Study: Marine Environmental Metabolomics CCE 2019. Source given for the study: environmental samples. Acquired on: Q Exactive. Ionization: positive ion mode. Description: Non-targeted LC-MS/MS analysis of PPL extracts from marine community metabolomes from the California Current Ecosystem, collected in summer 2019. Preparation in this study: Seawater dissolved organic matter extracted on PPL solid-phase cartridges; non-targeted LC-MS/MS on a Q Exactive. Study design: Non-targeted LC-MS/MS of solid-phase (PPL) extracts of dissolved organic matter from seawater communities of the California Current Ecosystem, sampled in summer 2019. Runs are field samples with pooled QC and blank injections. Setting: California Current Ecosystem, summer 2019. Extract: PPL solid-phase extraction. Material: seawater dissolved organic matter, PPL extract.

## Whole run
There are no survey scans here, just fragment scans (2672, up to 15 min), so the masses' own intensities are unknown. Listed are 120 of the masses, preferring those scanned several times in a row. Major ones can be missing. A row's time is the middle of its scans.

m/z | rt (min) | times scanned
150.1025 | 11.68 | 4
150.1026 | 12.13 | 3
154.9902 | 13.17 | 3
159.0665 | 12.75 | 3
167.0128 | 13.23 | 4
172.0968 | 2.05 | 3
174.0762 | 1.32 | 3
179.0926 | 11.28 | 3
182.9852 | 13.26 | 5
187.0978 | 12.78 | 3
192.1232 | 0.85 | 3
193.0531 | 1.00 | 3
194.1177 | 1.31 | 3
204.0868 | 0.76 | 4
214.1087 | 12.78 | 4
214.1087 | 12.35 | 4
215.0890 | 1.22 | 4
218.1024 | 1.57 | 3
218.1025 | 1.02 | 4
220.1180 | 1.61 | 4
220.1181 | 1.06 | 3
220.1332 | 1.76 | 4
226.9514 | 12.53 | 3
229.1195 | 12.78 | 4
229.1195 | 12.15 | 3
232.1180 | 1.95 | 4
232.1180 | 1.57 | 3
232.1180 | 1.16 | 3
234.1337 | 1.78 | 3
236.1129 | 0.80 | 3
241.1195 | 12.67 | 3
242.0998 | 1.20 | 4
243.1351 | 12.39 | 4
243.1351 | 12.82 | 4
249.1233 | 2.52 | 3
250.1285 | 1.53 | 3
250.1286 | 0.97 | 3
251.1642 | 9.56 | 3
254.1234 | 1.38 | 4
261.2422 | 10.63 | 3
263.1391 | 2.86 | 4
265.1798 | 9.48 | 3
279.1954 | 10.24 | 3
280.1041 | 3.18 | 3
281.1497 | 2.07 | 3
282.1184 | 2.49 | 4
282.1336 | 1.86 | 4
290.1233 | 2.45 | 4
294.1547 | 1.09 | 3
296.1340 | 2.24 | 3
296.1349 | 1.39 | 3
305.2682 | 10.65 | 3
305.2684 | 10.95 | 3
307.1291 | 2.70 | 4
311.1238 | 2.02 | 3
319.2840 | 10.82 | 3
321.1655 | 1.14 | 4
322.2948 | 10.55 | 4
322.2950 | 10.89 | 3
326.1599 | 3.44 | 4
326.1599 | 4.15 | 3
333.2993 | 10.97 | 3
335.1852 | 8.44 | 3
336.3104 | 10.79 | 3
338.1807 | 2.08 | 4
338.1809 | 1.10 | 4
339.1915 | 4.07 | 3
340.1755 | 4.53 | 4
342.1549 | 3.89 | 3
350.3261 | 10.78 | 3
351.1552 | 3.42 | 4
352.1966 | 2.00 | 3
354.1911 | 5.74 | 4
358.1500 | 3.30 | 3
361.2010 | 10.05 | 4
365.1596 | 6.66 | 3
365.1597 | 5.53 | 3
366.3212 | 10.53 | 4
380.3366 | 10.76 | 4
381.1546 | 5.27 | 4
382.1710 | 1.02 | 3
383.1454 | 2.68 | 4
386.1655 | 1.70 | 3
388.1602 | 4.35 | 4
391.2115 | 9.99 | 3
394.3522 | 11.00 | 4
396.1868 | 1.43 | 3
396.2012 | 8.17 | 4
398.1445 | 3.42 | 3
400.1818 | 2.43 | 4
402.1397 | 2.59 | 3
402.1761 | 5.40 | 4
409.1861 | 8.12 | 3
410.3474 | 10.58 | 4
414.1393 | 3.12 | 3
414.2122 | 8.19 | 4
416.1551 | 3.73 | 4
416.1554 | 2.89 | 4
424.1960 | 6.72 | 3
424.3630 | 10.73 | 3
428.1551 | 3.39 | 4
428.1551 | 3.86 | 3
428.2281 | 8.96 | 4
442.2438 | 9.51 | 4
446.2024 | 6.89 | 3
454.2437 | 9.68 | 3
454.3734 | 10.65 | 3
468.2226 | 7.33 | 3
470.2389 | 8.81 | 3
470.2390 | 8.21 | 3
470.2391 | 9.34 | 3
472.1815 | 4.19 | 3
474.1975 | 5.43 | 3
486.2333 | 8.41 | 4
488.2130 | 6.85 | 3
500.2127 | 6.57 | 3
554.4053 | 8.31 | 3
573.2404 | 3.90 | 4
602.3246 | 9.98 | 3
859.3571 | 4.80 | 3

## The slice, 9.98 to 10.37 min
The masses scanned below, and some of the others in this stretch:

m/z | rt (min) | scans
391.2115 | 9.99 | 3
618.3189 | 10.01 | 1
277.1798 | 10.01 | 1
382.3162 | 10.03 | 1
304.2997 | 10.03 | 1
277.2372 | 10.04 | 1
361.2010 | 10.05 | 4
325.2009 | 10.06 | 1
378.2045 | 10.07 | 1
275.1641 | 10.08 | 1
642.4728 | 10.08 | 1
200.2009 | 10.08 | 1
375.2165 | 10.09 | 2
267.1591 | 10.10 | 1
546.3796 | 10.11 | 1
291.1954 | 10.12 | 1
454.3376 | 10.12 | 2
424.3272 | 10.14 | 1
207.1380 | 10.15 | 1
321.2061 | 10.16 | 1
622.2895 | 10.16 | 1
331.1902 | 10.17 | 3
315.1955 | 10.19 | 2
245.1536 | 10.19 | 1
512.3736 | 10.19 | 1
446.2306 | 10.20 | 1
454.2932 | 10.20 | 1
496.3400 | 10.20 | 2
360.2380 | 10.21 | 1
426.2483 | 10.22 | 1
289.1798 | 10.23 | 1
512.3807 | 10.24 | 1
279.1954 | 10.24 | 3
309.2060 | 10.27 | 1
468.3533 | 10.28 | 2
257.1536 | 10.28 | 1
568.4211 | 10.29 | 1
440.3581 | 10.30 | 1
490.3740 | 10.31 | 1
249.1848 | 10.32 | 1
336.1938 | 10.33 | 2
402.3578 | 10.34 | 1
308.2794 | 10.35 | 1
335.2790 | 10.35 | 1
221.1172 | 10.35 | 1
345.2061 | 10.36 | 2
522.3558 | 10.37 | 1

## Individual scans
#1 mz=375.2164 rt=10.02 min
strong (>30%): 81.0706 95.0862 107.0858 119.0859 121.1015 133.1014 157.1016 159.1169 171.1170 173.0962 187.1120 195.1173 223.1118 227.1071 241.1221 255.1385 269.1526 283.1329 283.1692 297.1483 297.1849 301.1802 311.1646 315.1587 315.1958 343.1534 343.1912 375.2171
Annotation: Ion formula C22H31O5+; adduct and structure open. Confidence 1.00.
Assigned peaks:
81.0706 C6H9+
95.0862 C7H11+
107.0858 C8H11+
119.0859 C9H11+
121.1015 C9H13+
133.1014 C10H13+
157.1016 C12H13+
159.1169 C12H15+
171.1170 C13H15+
173.0962 C12H13O+
187.1120 C13H15O+
195.1173 C15H15+
227.1071 C15H15O2+
241.1221 C16H17O2+
255.1385 C17H19O2+
283.1692 C19H23O2+ (loss of C3H8O3)
297.1483 C19H21O3+
297.1849 C20H25O2+ (loss of C2H6O3)
301.1802 C19H25O3+ (loss of C3H6O2)
311.1646 C20H23O3+
315.1587 C19H23O4+ (loss of C3H8O)
315.1958 C20H27O3+ (loss of C2H4O2)
343.1912 C21H27O4+ (loss of CH4O)
375.2171 C22H31O5+ precursor

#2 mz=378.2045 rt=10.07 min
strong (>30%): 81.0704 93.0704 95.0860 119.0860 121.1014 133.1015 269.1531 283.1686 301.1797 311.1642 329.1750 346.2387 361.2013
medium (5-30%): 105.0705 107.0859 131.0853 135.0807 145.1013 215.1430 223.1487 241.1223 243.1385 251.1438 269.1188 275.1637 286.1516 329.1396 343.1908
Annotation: Fragments with one fitting formula: 145.1013 C11H13+, 135.0807 C9H11O+, 133.1015 C10H13+, 131.0853 C10H11+, 121.1014 C9H13+, 119.0860 C9H11+, 107.0859 C8H11+, 105.0705 C8H9+, 95.0860 C7H11+, 93.0704 C7H9+, 81.0704 C6H9+.

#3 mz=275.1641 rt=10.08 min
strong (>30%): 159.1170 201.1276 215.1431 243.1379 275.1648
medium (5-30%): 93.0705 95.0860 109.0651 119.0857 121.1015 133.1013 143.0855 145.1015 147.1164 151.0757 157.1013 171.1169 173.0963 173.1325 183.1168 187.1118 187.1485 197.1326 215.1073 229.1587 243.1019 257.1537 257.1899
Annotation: Ion formula C17H23O3+; adduct and structure open. Possibly formed in the source. Confidence 1.00.
Assigned peaks:
93.0705 C7H9+
95.0860 C7H11+
109.0651 C7H9O+
119.0857 C9H11+
121.1015 C9H13+
133.1013 C10H13+
143.0855 C11H11+
145.1015 C11H13+
147.1164 C11H15+
151.0757 C9H11O2+
157.1013 C12H13+
159.1170 C12H15+
171.1169 C13H15+
173.0963 C12H13O+
173.1325 C13H17+
183.1168 C14H15+ (loss of C3H8O3)
187.1118 C13H15O+ (loss of C4H8O2)
187.1485 C14H19+ (loss of C3H4O3)
197.1326 C15H17+ (loss of C2H6O3)
201.1276 C14H17O+ (loss of C3H6O2)
215.1073 C14H15O2+ (loss of C3H8O)
215.1431 C15H19O+ (loss of C2H4O2)
229.1587 C16H21O+ (loss of CH2O2)
243.1379 C16H19O2+ (loss of CH4O)
257.1537 C17H21O2+ (loss of H2O)
275.1648 C17H23O3+ precursor

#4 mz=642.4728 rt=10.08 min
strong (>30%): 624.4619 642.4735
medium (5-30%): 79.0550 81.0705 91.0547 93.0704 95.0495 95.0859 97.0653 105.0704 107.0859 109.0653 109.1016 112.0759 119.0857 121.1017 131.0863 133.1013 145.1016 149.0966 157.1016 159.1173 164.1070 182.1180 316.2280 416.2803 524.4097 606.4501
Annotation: Ion formula C39H64NO6+; adduct and structure open. Confidence 0.97.
Assigned peaks:
79.0550 C6H7+
81.0705 C6H9+
91.0547 C7H7+
93.0704 C7H9+
95.0495 C6H7O+
95.0859 C7H11+
97.0653 C6H9O+
105.0704 C8H9+
107.0859 C8H11+
109.0653 C7H9O+
109.1016 C8H13+
112.0759 C6H10NO+
119.0857 C9H11+
121.1017 C9H13+
131.0863 C10H11+
133.1013 C10H13+
145.1016 C11H13+
149.0966 C10H13O+
157.1016 C12H13+
159.1173 C12H15+
164.1070 C10H14NO+
182.1180 C10H16NO2+
316.2280 C20H30NO2+
416.2803 C25H38NO4+
524.4097 C34H54NO3+
624.4619 C39H62NO5+ (loss of H2O)
642.4735 C39H64NO6+ precursor

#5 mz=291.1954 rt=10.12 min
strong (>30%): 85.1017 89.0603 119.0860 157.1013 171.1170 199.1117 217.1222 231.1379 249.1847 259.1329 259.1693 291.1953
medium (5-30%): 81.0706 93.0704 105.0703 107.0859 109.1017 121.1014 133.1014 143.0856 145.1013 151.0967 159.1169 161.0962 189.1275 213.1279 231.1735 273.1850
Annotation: Ion formula C18H27O3+; adduct and structure open. Confidence 0.99.
Assigned peaks:
81.0706 C6H9+
85.1017 C6H13+
93.0704 C7H9+
105.0703 C8H9+
107.0859 C8H11+
109.1017 C8H13+
119.0860 C9H11+
121.1014 C9H13+
133.1014 C10H13+
143.0856 C11H11+
145.1013 C11H13+
157.1013 C12H13+
159.1169 C12H15+
161.0962 C11H13O+
171.1170 C13H15+
189.1275 C13H17O+
213.1279 C15H17O+
217.1222 C14H17O2+ (loss of C4H10O)
231.1379 C15H19O2+ (loss of C3H8O)
249.1847 C16H25O2+ (loss of C2H2O)
259.1693 C17H23O2+ (loss of CH4O)
273.1850 C18H25O2+ (loss of H2O)
291.1953 C18H27O3+ precursor

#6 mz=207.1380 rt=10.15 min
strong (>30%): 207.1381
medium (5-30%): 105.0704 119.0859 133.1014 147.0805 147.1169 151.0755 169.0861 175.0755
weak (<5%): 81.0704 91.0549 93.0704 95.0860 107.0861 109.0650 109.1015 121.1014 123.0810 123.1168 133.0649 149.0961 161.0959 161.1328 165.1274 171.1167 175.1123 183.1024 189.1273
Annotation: Ion formula C13H19O2+; adduct and structure open. Confidence 0.99.
Assigned peaks:
81.0704 C6H9+
91.0549 C7H7+
93.0704 C7H9+
95.0860 C7H11+
105.0704 C8H9+
107.0861 C8H11+
109.0650 C7H9O+ (loss of C6H10O)
109.1015 C8H13+ (loss of C5H6O2)
119.0859 C9H11+ (loss of C4H8O2)
121.1014 C9H13+ (loss of C4H6O2)
123.0810 C8H11O+ (loss of C5H8O)
123.1168 C9H15+ (loss of C4H4O2)
133.0649 C9H9O+ (loss of C4H10O)
133.1014 C10H13+ (loss of C3H6O2)
147.0805 C10H11O+ (loss of C3H8O)
147.1169 C11H15+ (loss of C2H4O2)
149.0961 C10H13O+ (loss of C3H6O)
151.0755 C9H11O2+ (loss of C4H8)
161.0959 C11H13O+ (loss of C2H6O)
161.1328 C12H17+ (loss of CH2O2)
165.1274 C11H17O+ (loss of C2H2O)
171.1167 C13H15+ (loss of 2 H2O)
175.1123 C12H15O+ (loss of CH4O)
189.1273 C13H17O+ (loss of H2O)
207.1381 C13H19O2+ precursor

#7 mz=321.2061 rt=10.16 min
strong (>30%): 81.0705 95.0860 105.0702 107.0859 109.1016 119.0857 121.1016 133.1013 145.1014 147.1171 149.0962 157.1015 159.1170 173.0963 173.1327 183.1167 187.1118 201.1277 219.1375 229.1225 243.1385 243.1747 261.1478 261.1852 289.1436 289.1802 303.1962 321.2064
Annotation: Ion formula C19H29O4+; adduct and structure open. Confidence 1.00.
Assigned peaks:
81.0705 C6H9+
95.0860 C7H11+
105.0702 C8H9+
107.0859 C8H11+
109.1016 C8H13+
119.0857 C9H11+
121.1016 C9H13+
133.1013 C10H13+
145.1014 C11H13+
147.1171 C11H15+
149.0962 C10H13O+
157.1015 C12H13+
159.1170 C12H15+
173.0963 C12H13O+
173.1327 C13H17+
187.1118 C13H15O+
201.1277 C14H17O+
243.1385 C16H19O2+
243.1747 C17H23O+ (loss of C2H6O3)
261.1852 C17H25O2+ (loss of C2H4O2)
289.1802 C18H25O3+ (loss of CH4O)
303.1962 C19H27O3+ (loss of H2O)
321.2064 C19H29O4+ precursor

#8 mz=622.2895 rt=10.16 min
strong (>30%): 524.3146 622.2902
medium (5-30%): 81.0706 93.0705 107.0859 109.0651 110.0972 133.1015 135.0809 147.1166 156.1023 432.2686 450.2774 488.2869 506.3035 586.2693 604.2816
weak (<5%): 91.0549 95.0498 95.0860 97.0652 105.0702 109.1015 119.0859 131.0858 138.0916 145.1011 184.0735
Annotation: Precursor loses H2O to 604.2816, H3PO4 to 524.3146. Fragments with one fitting formula: 156.1023 C8H14NO2+, 145.1011 C11H13+, 138.0916 C8H12NO+, 135.0809 C9H11O+, 133.1015 C10H13+, 131.0858 C10H11+, 119.0859 C9H11+, 110.0972 C7H12N+, 109.1015 C8H13+, 109.0651 C7H9O+, 107.0859 C8H11+, 105.0702 C8H9+, 97.0652 C6H9O+, 95.0860 C7H11+, 95.0498 C6H7O+, 93.0705 C7H9+, 91.0549 C7H7+, 81.0706 C6H9+.

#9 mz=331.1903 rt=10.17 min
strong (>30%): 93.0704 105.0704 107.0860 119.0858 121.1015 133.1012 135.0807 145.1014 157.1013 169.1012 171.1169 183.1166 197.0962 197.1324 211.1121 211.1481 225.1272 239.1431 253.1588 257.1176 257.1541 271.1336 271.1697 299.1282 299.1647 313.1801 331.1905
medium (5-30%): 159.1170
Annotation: Ion formula C20H27O4+; adduct and structure open. Confidence 1.00.
Assigned peaks:
93.0704 C7H9+
105.0704 C8H9+
107.0860 C8H11+
119.0858 C9H11+
121.1015 C9H13+
133.1012 C10H13+
135.0807 C9H11O+
145.1014 C11H13+
157.1013 C12H13+
159.1170 C12H15+
169.1012 C13H13+
171.1169 C13H15+
183.1166 C14H15+
197.0962 C14H13O+
197.1324 C15H17+
211.1121 C15H15O+
211.1481 C16H19+
225.1272 C16H17O+
239.1431 C17H19O+ (loss of C3H8O3)
253.1588 C18H21O+ (loss of C2H6O3)
257.1176 C16H17O3+ (loss of C4H10O)
257.1541 C17H21O2+ (loss of C3H6O2)
271.1336 C17H19O3+ (loss of C3H8O)
271.1697 C18H23O2+ (loss of C2H4O2)
299.1647 C19H23O3+ (loss of CH4O)
313.1801 C20H25O3+ (loss of H2O)
331.1905 C20H27O4+ precursor

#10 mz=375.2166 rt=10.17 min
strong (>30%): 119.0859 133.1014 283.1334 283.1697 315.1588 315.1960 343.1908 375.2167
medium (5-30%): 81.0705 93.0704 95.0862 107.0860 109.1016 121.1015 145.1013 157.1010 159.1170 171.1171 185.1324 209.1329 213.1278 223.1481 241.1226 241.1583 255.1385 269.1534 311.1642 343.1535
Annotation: Ion formula C22H31O5+; adduct and structure open. Confidence 1.00.
Assigned peaks:
81.0705 C6H9+
93.0704 C7H9+
95.0862 C7H11+
107.0860 C8H11+
109.1016 C8H13+
119.0859 C9H11+
121.1015 C9H13+
133.1014 C10H13+
145.1013 C11H13+
157.1010 C12H13+
159.1170 C12H15+
171.1171 C13H15+
185.1324 C14H17+
209.1329 C16H17+
213.1278 C15H17O+
223.1481 C17H19+
241.1226 C16H17O2+
255.1385 C17H19O2+
269.1534 C18H21O2+
283.1697 C19H23O2+ (loss of C3H8O3)
311.1642 C20H23O3+
315.1588 C19H23O4+ (loss of C3H8O)
315.1960 C20H27O3+ (loss of C2H4O2)
343.1908 C21H27O4+ (loss of CH4O)
375.2167 C22H31O5+ precursor

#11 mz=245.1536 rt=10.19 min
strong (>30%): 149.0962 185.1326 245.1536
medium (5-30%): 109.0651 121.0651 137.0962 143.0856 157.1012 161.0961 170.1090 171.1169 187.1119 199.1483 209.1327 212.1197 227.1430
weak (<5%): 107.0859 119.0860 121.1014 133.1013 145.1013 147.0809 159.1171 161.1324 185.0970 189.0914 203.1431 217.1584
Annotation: Ion formula C16H21O2+; adduct and structure open. Confidence 1.00.
Assigned peaks:
107.0859 C8H11+
109.0651 C7H9O+
119.0860 C9H11+
121.0651 C8H9O+
121.1014 C9H13+
133.1013 C10H13+
137.0962 C9H13O+
143.0856 C11H11+
145.1013 C11H13+
147.0809 C10H11O+ (loss of C6H10O)
149.0962 C10H13O+ (loss of C6H8O)
157.1012 C12H13+ (loss of C4H8O2)
159.1171 C12H15+ (loss of C4H6O2)
161.0961 C11H13O+ (loss of C5H8O)
161.1324 C12H17+ (loss of C4H4O2)
170.1090 C13H14+•
171.1169 C13H15+ (loss of C3H6O2)
185.0970 C13H13O+ (loss of C3H8O)
185.1326 C14H17+ (loss of C2H4O2)
187.1119 C13H15O+ (loss of C3H6O)
189.0914 C12H13O2+ (loss of C4H8)
199.1483 C15H19+ (loss of CH2O2)
203.1431 C14H19O+ (loss of C2H2O)
209.1327 C16H17+ (loss of 2 H2O)
212.1197 C15H16O+•
217.1584 C15H21O+ (loss of CO)
227.1430 C16H19O+ (loss of H2O)
245.1536 C16H21O2+ precursor

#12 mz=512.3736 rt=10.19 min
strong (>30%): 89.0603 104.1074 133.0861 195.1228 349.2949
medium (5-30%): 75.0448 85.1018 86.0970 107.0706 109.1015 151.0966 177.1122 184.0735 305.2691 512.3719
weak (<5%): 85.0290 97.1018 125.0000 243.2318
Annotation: Ion C25H55NO7P+, likely [M+H]+ of C25H54NO7P; structure open. Confidence 0.80. Likely class: Glycerophospholipids. A better scan would help confirm this.
Structure candidates for C25H54NO7P [M+H]+, most likely first:
1-O-(2-methoxyhexadecyl)-glycerol-3-phosphocholine, CCCCCCCCCCCCCCC(COCC(O)COP(=O)([O-])OCC[N+](C)(C)C)OC (0.17)
other (0.83)
Assigned peaks:
75.0448 C3H7O2+
85.1018 C6H13+
86.0970 C5H12N+
104.1074 C5H14NO+
107.0706 C4H11O3+
109.1015 C8H13+
125.0000 C2H6O4P+
151.0966 C6H15O4+
184.0735 C5H15NO4P+
243.2318 C15H31O2+
305.2691 C17H37O4+
512.3719 C25H55NO7P+ precursor

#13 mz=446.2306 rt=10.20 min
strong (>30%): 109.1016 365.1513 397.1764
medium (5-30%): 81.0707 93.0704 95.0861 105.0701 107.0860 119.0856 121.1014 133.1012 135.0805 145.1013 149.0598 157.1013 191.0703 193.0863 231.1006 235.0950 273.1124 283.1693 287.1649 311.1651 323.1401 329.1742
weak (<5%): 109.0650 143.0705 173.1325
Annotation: Fragments with one fitting formula: 157.1013 C12H13+, 145.1013 C11H13+, 135.0805 C9H11O+, 133.1012 C10H13+, 121.1014 C9H13+, 119.0856 C9H11+, 109.1016 C8H13+, 107.0860 C8H11+, 105.0701 C8H9+, 95.0861 C7H11+, 93.0704 C7H9+, 81.0707 C6H9+.

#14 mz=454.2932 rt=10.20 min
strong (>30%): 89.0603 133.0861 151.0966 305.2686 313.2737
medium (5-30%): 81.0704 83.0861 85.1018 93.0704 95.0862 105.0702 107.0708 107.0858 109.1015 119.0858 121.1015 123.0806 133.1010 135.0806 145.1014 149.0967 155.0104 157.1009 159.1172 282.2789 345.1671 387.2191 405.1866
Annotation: Fragments are those of a lysophosphatidylethanolamine. Mass fits LPE 16:0, C21H44NO7P, as [M+H]+. Branching and the place of the chain on the backbone are not determined.
Assigned peaks:
81.0704 C6H9+
83.0861 C6H11+
85.1018 C6H13+
89.0603 C4H9O2+
93.0704 C7H9+
95.0862 C7H11+
105.0702 C8H9+
107.0708 C4H11O3+
107.0858 C8H11+
109.1015 C8H13+
119.0858 C9H11+
121.1015 C9H13+
123.0806 C8H11O+
133.0861 C6H13O3+
133.1010 C10H13+
135.0806 C9H11O+
145.1014 C11H13+
149.0967 C10H13O+
151.0966 C6H15O4+
155.0104 C3H8O5P+
157.1009 C12H13+
159.1172 C12H15+
282.2789 C18H36NO+
305.2686 C17H37O4+
313.2737 C19H37O3+

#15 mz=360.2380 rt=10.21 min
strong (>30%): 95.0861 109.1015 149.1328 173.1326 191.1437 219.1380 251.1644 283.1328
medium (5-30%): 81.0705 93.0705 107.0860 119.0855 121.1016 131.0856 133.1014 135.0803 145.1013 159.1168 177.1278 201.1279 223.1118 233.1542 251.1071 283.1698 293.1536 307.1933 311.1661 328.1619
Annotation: Ion C18H34NO6+, likely [M+NH4]+ of C18H30O6; structure open. Confidence 0.95.
Assigned peaks:
81.0705 C6H9+
93.0705 C7H9+
95.0861 C7H11+
107.0860 C8H11+
109.1015 C8H13+
119.0855 C9H11+
121.1016 C9H13+
131.0856 C10H11+
133.1014 C10H13+
135.0803 C9H11O+
145.1013 C11H13+
149.1328 C11H17+
159.1168 C12H15+
173.1326 C13H17+
177.1278 C12H17O+
191.1437 C13H19O+
233.1542 C15H21O2+
251.1644 C15H23O3+

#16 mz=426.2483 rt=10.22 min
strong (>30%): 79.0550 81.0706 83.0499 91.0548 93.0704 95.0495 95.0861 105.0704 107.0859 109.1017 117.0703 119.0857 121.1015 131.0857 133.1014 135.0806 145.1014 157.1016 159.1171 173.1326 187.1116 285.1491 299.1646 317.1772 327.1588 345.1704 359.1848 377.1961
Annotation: Ion C22H36NO7+, likely [M+NH4]+ of C22H32O7; structure open. Confidence 0.94.
Assigned peaks:
79.0550 C6H7+
81.0706 C6H9+
83.0499 C5H7O+
91.0548 C7H7+
93.0704 C7H9+
95.0495 C6H7O+
95.0861 C7H11+
105.0704 C8H9+
107.0859 C8H11+
109.1017 C8H13+
117.0703 C9H9+
119.0857 C9H11+
121.1015 C9H13+
131.0857 C10H11+
133.1014 C10H13+
135.0806 C9H11O+
145.1014 C11H13+
157.1016 C12H13+
159.1171 C12H15+
173.1326 C13H17+
187.1116 C13H15O+
299.1646 C19H23O3+
327.1588 C20H23O4+
345.1704 C20H25O5+
377.1961 C21H29O6+

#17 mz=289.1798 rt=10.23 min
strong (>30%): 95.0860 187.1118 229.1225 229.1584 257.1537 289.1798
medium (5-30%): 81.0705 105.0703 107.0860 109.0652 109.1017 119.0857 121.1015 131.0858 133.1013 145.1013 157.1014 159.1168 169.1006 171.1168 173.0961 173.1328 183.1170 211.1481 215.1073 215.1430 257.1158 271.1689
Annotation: Ion formula C18H25O3+; adduct and structure open. Confidence 0.99.
Assigned peaks:
81.0705 C6H9+
95.0860 C7H11+
105.0703 C8H9+
107.0860 C8H11+
109.0652 C7H9O+
109.1017 C8H13+
119.0857 C9H11+
121.1015 C9H13+
131.0858 C10H11+
133.1013 C10H13+
145.1013 C11H13+
157.1014 C12H13+
159.1168 C12H15+
169.1006 C13H13+
171.1168 C13H15+
173.0961 C12H13O+
173.1328 C13H17+
183.1170 C14H15+
187.1118 C13H15O+
211.1481 C16H19+ (loss of C2H6O3)
215.1073 C14H15O2+ (loss of C4H10O)
215.1430 C15H19O+ (loss of C3H6O2)
229.1225 C15H17O2+ (loss of C3H8O)
229.1584 C16H21O+ (loss of C2H4O2)
257.1537 C17H21O2+ (loss of CH4O)
289.1798 C18H25O3+ precursor

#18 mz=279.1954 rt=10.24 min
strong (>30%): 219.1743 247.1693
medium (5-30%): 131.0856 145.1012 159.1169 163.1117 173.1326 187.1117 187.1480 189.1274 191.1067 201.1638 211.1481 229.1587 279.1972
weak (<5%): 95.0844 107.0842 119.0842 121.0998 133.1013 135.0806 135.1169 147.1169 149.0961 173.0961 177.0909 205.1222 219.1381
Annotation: Ion formula C17H27O3+; adduct and structure open. Confidence 1.00.
Assigned peaks:
131.0856 C10H11+
145.1012 C11H13+
149.0961 C10H13O+
159.1169 C12H15+
163.1117 C11H15O+
173.1326 C13H17+
187.1480 C14H19+ (loss of C3H8O3)
189.1274 C13H17O+ (loss of C4H10O2)
191.1067 C12H15O2+ (loss of C5H12O)
201.1638 C15H21+ (loss of C2H6O3)
205.1222 C13H17O2+ (loss of C4H10O)
211.1481 C16H19+
219.1381 C14H19O2+ (loss of C3H8O)
219.1743 C15H23O+ (loss of C2H4O2)
229.1587 C16H21O+
247.1693 C16H23O2+ (loss of CH4O)
279.1972 C17H27O3+ precursor

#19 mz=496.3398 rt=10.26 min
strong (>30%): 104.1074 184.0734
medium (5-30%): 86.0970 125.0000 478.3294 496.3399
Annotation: lysophosphatidylcholine; LPC 16:0; C24H50NO7P; [M+H]+. The spectrum gives chain length, not branching or attachment site.
Assigned peaks:
86.0970 C5H12N+
104.1074 C5H14NO+
125.0000 C2H6O4P+
184.0734 C5H15NO4P+
478.3294 C24H49NO6P+ (loss of H2O)
496.3399 C24H51NO7P+ precursor

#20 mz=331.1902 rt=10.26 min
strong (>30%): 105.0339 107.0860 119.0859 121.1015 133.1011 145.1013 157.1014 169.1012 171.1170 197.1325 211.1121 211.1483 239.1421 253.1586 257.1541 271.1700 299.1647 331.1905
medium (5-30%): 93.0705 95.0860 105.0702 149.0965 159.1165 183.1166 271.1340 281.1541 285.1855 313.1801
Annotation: Ion formula C20H27O4+; adduct and structure open. Confidence 1.00.
Assigned peaks:
93.0705 C7H9+
95.0860 C7H11+
105.0339 C7H5O+
105.0702 C8H9+
107.0860 C8H11+
119.0859 C9H11+
121.1015 C9H13+
133.1011 C10H13+
145.1013 C11H13+
149.0965 C10H13O+
157.1014 C12H13+
159.1165 C12H15+
169.1012 C13H13+
171.1170 C13H15+
183.1166 C14H15+
197.1325 C15H17+
211.1121 C15H15O+
211.1483 C16H19+
253.1586 C18H21O+ (loss of C2H6O3)
257.1541 C17H21O2+ (loss of C3H6O2)
271.1340 C17H19O3+ (loss of C3H8O)
271.1700 C18H23O2+ (loss of C2H4O2)
281.1541 C19H21O2+
285.1855 C19H25O2+ (loss of CH2O2)
299.1647 C19H23O3+ (loss of CH4O)
313.1801 C20H25O3+ (loss of H2O)
331.1905 C20H27O4+ precursor

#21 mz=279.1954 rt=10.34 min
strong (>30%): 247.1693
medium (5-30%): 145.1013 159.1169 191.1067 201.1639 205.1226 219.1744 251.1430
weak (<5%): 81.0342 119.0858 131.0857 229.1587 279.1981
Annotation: Ion formula C17H27O3+; adduct and structure open. Confidence 1.00.
Assigned peaks:
81.0342 C5H5O+
145.1013 C11H13+
159.1169 C12H15+
191.1067 C12H15O2+ (loss of C5H12O)
201.1639 C15H21+ (loss of C2H6O3)
205.1226 C13H17O2+ (loss of C4H10O)
219.1744 C15H23O+ (loss of C2H4O2)
247.1693 C16H23O2+ (loss of CH4O)
279.1981 C17H27O3+ precursor

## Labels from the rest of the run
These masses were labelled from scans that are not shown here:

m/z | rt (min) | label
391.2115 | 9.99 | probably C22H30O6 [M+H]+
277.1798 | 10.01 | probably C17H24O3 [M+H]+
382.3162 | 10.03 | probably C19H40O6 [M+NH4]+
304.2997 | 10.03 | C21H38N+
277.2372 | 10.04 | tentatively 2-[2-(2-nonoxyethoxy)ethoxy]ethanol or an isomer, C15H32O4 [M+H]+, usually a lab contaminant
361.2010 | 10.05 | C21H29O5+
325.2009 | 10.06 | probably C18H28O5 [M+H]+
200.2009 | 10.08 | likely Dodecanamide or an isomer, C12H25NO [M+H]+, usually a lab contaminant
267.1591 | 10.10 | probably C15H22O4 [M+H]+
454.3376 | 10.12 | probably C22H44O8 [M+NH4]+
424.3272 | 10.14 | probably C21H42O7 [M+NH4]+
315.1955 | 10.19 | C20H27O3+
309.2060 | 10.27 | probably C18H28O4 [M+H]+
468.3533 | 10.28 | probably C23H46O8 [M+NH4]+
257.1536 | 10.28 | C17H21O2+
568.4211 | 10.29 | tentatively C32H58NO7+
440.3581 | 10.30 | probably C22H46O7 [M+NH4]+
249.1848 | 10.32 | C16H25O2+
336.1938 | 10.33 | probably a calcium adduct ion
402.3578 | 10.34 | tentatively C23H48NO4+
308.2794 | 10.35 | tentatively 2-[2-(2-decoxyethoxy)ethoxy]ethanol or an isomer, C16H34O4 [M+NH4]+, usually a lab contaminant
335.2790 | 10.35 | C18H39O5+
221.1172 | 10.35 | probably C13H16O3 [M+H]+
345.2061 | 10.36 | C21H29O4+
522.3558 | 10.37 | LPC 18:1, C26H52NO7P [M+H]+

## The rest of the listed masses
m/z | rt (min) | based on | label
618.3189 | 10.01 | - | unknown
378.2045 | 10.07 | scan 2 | unknown
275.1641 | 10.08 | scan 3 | C17H23O3+
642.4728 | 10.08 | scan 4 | C39H64NO6+
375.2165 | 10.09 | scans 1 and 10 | C22H31O5+
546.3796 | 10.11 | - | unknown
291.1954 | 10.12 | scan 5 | C18H27O3+
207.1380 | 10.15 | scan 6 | C13H19O2+
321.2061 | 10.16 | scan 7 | C19H29O4+
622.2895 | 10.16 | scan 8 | unknown
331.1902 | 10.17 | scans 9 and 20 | C20H27O4+
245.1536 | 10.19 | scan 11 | C16H21O2+
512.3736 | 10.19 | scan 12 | probably C25H54NO7P [M+H]+
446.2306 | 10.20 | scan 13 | unknown
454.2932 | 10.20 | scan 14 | LPE 16:0, C21H44NO7P [M+H]+
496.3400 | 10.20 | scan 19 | LPC 16:0, C24H50NO7P [M+H]+
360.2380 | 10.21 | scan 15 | probably C18H30O6 [M+NH4]+
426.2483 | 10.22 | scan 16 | probably C22H32O7 [M+NH4]+
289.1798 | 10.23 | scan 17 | C18H25O3+
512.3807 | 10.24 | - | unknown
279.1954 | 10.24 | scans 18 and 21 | C17H27O3+
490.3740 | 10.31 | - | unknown